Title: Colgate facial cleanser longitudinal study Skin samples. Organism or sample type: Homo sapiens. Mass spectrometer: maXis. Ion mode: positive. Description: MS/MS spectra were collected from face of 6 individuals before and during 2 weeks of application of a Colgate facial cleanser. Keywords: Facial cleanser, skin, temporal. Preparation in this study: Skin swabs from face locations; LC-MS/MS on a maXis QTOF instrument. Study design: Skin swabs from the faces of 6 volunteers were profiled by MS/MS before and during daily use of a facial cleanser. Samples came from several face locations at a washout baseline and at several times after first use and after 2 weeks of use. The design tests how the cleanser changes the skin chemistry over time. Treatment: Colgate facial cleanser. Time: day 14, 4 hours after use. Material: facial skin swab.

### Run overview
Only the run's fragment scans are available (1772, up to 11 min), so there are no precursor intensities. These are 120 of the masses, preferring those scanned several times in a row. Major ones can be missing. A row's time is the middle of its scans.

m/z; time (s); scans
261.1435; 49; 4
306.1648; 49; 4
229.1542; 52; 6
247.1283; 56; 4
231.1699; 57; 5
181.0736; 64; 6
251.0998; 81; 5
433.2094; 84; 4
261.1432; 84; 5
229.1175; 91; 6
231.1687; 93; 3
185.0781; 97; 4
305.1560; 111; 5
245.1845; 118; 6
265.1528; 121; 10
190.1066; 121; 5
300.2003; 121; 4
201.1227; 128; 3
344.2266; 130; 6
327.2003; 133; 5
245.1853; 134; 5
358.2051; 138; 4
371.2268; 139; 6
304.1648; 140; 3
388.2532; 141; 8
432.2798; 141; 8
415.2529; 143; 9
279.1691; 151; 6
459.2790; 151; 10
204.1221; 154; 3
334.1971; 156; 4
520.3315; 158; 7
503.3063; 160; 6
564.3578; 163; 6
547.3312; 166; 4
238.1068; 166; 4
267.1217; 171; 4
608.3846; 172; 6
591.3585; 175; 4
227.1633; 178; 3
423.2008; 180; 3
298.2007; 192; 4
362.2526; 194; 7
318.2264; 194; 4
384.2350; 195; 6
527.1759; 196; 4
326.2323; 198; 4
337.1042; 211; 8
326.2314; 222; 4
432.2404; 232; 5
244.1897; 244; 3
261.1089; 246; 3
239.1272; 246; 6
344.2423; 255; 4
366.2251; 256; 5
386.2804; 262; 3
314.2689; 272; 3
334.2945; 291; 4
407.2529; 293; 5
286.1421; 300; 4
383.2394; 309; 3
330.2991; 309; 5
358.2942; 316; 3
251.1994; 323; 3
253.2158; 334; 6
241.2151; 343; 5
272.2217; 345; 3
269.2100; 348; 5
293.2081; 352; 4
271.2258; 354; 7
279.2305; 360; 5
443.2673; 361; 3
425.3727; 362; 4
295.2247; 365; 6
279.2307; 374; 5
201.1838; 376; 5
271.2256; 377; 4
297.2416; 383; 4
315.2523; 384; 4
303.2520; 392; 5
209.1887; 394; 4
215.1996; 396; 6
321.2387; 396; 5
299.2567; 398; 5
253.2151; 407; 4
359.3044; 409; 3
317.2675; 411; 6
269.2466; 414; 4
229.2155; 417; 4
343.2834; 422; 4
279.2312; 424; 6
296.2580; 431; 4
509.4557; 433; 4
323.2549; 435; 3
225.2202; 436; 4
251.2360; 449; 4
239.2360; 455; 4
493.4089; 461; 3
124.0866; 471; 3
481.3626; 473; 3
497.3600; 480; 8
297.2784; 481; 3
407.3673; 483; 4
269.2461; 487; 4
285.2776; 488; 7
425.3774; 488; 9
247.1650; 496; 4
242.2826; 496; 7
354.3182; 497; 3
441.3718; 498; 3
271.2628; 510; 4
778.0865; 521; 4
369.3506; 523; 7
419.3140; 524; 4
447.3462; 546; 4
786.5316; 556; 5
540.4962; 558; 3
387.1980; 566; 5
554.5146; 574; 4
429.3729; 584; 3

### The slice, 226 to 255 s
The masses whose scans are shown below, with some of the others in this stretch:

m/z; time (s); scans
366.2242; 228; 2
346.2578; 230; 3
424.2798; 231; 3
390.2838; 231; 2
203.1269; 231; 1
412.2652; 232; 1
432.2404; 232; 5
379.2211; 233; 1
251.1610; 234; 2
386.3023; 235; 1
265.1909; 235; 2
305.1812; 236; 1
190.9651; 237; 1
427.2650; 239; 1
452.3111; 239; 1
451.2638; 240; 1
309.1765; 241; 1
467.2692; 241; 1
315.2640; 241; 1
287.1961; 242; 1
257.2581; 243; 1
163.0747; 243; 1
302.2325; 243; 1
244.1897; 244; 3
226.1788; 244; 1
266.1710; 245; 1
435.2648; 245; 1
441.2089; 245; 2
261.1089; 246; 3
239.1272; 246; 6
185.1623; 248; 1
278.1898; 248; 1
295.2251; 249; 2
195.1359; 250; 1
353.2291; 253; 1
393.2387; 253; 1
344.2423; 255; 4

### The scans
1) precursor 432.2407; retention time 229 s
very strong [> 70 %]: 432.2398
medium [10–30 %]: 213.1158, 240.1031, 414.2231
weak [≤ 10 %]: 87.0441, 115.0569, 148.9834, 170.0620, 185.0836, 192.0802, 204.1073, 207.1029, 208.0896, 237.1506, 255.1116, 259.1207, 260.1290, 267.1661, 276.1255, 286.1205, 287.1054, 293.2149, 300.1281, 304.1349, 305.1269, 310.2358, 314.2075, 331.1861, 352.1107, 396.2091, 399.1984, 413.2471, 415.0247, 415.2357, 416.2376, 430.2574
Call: Tentative composition C21H38NO6S+. The call may need more than this one scan.

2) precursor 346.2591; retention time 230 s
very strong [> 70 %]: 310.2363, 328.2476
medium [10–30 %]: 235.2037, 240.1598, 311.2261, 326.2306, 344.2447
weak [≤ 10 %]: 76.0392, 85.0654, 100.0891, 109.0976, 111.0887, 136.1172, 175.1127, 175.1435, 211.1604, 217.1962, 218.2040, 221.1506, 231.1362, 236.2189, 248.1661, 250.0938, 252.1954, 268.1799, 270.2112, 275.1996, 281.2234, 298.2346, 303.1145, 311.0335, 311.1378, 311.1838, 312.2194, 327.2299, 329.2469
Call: Mass differences fit H2O to 328.2476, 2 H2O to 310.2363. Fragments: 328.2476 C18H34NO4+, 310.2363 C18H32NO3+, 252.1954 C15H26NO2+, 235.2037 C16H27O+, 217.1962 C16H25+, 85.0654 C5H9O+. C18H36NO5+; most likely C18H35NO5 as [M+H]+. No structure assigned.
Ranked candidates for C18H35NO5 [M+H]+:
- Broussonetine C, O=C(CCCO)CCCCCCCCCC1NC(CO)C(O)C1O 0.14
- Broussonetine D, O=C(CCCCO)CCCCCCCCC1NC(CO)C(O)C1O 0.08
- other 0.78

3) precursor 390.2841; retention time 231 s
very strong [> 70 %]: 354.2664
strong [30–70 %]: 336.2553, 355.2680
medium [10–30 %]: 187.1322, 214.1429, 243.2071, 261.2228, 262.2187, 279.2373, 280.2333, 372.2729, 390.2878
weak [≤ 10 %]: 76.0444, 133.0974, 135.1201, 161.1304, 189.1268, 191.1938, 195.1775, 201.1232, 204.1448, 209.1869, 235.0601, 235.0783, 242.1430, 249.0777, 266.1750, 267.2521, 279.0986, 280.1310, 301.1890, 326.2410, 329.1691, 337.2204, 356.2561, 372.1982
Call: Mass differences fit H2O to 372.2729. Fragments: 372.2729 C20H38NO5+, 336.2553 C20H34NO3+, 261.2228 C18H29O+, 214.1429 C11H20NO3+, 189.1268 C13H17O+, 187.1322 C10H19O3+. Tentative composition C20H40NO6+.

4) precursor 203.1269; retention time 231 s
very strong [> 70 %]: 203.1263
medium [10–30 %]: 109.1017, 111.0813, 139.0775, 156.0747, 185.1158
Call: Mass differences fit H2O to 185.1158. Assigned ions: 185.1158 C10H17O3+, 111.0813 C7H11O+, 109.1017 C8H13+. C10H19O4+; most likely C10H18O4 as [M+H]+. No structure assigned.

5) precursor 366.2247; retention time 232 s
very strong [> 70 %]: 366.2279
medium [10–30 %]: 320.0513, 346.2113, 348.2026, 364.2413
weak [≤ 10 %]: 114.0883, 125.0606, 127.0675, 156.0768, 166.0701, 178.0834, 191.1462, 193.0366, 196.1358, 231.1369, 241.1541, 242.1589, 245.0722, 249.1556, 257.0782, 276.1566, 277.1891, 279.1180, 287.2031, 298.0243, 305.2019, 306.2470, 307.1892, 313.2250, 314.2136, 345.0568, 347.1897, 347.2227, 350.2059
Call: Tentative composition C20H32NO5+. This scan alone may not settle the call.

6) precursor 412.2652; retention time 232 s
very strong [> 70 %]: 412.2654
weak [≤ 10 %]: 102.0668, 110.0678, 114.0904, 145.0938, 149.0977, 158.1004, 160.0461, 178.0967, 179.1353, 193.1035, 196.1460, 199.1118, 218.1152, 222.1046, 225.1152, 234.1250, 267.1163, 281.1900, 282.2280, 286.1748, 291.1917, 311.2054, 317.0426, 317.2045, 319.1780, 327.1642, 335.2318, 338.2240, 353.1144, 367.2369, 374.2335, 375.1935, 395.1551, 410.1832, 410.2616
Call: Ion formula C20H39NNaO6+; adduct and structure open. This ion alone may not settle the call.

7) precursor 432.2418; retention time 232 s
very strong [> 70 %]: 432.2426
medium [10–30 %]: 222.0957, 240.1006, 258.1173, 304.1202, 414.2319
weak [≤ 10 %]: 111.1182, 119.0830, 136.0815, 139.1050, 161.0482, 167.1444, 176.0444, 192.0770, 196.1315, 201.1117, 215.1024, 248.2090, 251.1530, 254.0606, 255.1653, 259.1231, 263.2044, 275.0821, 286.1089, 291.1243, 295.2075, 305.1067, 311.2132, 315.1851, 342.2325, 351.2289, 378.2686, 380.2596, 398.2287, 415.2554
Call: Mass differences fit H2O to 414.2319.

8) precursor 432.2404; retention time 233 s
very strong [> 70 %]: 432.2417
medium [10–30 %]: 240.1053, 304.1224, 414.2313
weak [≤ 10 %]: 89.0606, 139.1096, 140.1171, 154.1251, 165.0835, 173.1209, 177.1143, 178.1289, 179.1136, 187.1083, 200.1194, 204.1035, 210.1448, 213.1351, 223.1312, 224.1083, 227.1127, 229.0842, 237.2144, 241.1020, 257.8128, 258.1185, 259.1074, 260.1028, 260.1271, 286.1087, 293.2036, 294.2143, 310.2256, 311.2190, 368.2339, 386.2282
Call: Mass differences fit H2O to 414.2313. Tentative composition C21H38NO6S+. The call may need more than this one scan.

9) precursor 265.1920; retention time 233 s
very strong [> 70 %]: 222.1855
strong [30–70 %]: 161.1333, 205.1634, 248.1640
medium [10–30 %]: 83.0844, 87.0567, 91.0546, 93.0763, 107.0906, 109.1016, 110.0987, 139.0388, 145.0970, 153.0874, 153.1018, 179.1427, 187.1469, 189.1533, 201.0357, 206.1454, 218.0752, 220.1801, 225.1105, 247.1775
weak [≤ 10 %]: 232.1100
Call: Mass differences fit NH3 to 248.1640, HNCO to 222.1855. Ranked ion formulas (unconfirmed): C15H25N2O2+, score 0.64. Top candidate: [M+H]+ of C15H24N2O2. If C15H25N2O2+: assigned product ions: 248.1640 C15H22NO2+, 222.1855 C14H24NO+, 161.1333 C12H17+, 153.1018 C8H13N2O+, 91.0546 C7H7+, 83.0844 C6H11+.

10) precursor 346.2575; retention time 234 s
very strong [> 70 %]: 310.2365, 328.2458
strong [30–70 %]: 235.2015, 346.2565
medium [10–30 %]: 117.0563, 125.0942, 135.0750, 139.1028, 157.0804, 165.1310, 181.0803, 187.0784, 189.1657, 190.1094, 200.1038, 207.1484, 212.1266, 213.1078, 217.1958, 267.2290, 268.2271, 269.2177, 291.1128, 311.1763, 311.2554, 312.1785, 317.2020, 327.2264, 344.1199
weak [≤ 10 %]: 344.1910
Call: Mass differences fit H2O to 328.2458, 2 H2O to 310.2365. Peaks explained: 328.2458 C18H34NO4+, 310.2365 C18H32NO3+. C18H36NO5+; most likely C18H35NO5 as [M+H]+. No structure assigned. Some main peaks are unassigned, so the spectrum may be mixed.

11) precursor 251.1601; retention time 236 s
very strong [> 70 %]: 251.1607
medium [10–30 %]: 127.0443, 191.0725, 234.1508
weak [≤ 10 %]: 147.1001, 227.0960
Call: Tentative composition C13H24NaO3+. This scan alone may not settle the call.

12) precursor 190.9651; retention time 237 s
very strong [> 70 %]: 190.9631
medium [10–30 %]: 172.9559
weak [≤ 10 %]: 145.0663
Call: Reads as inorganic or metal-containing ion. This scan alone may not settle the call.

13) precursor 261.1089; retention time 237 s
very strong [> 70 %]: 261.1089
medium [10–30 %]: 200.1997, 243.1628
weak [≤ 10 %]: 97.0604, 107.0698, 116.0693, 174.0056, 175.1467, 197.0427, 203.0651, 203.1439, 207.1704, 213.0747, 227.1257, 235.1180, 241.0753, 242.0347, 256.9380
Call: Tentative composition C13H18NaO4+. This scan alone may not settle the call.

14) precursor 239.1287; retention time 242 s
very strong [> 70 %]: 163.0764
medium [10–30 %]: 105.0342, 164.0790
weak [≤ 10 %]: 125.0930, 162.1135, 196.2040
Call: Assigned product ions: 163.0764 C10H11O2+, 105.0342 C7H5O+. C13H19O4+; most likely C13H18O4 as [M+H]+. No structure assigned. Class: Benzene and substituted derivatives.

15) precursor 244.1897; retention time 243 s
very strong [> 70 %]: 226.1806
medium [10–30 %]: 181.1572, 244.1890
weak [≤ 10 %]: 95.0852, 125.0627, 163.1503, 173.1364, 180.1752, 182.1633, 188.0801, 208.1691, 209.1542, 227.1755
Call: C13H26NO3+; most likely C13H25NO3 as [M+H]+. No structure assigned.

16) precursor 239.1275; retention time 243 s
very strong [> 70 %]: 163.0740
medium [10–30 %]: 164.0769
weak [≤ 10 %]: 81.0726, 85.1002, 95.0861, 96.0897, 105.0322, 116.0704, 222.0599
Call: Fragment formulas: 163.0740 C10H11O2+, 105.0322 C7H5O+. C13H19O4+; most likely C13H18O4 as [M+H]+. No structure assigned.

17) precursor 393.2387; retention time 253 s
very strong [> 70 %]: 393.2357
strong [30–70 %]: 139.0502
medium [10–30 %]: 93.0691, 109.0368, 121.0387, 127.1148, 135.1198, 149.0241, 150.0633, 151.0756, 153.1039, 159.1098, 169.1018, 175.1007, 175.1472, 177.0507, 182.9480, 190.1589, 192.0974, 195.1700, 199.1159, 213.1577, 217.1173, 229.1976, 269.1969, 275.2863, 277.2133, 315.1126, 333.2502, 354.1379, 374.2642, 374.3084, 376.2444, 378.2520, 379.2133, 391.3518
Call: Mass differences fit C8H13NO5 to 190.1589. Low-mass fragments fit 169.1018 C13H13+.

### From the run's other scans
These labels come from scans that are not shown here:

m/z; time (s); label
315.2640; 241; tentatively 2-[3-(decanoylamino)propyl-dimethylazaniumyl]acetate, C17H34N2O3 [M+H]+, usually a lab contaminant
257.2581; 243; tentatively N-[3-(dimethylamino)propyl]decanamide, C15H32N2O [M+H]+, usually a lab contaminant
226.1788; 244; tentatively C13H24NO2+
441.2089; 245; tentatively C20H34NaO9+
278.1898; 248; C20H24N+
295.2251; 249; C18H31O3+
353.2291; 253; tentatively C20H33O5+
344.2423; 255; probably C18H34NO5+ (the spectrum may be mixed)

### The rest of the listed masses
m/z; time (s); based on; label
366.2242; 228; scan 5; tentatively C20H32NO5+
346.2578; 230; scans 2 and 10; probably C18H35NO5 [M+H]+
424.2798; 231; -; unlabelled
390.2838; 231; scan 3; tentatively C20H40NO6+
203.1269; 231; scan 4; probably C10H18O4 [M+H]+
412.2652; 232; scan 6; probably C20H39NNaO6+
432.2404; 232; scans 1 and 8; tentatively C21H38NO6S+
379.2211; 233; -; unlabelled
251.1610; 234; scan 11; tentatively C13H24NaO3+
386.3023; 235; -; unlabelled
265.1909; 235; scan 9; unlabelled
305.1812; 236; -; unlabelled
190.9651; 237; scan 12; probably an inorganic or metal-containing ion
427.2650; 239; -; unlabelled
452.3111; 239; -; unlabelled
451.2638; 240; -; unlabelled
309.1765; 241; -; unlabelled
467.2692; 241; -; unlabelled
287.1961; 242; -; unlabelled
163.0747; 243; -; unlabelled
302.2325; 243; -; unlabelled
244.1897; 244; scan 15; probably C13H25NO3 [M+H]+
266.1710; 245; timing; probably [M+Na]+ of the molecule that gives 244.1897 (C13H25NO3)
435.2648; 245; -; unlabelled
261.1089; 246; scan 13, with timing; probably [M+Na]+ of the molecule that gives 239.1272 (C13H18O4)
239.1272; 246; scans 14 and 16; probably C13H18O4 [M+H]+
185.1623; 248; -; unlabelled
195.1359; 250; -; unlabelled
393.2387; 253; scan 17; unlabelled

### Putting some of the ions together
- At 244 s, 2 masses probably come from one molecule, C13H25NO3: 244.1897 [M+H]+ and 266.1710 [M+Na]+.
- At 246 s, 2 masses probably come from one molecule, C13H18O4: 239.1272 [M+H]+ and 261.1089 [M+Na]+.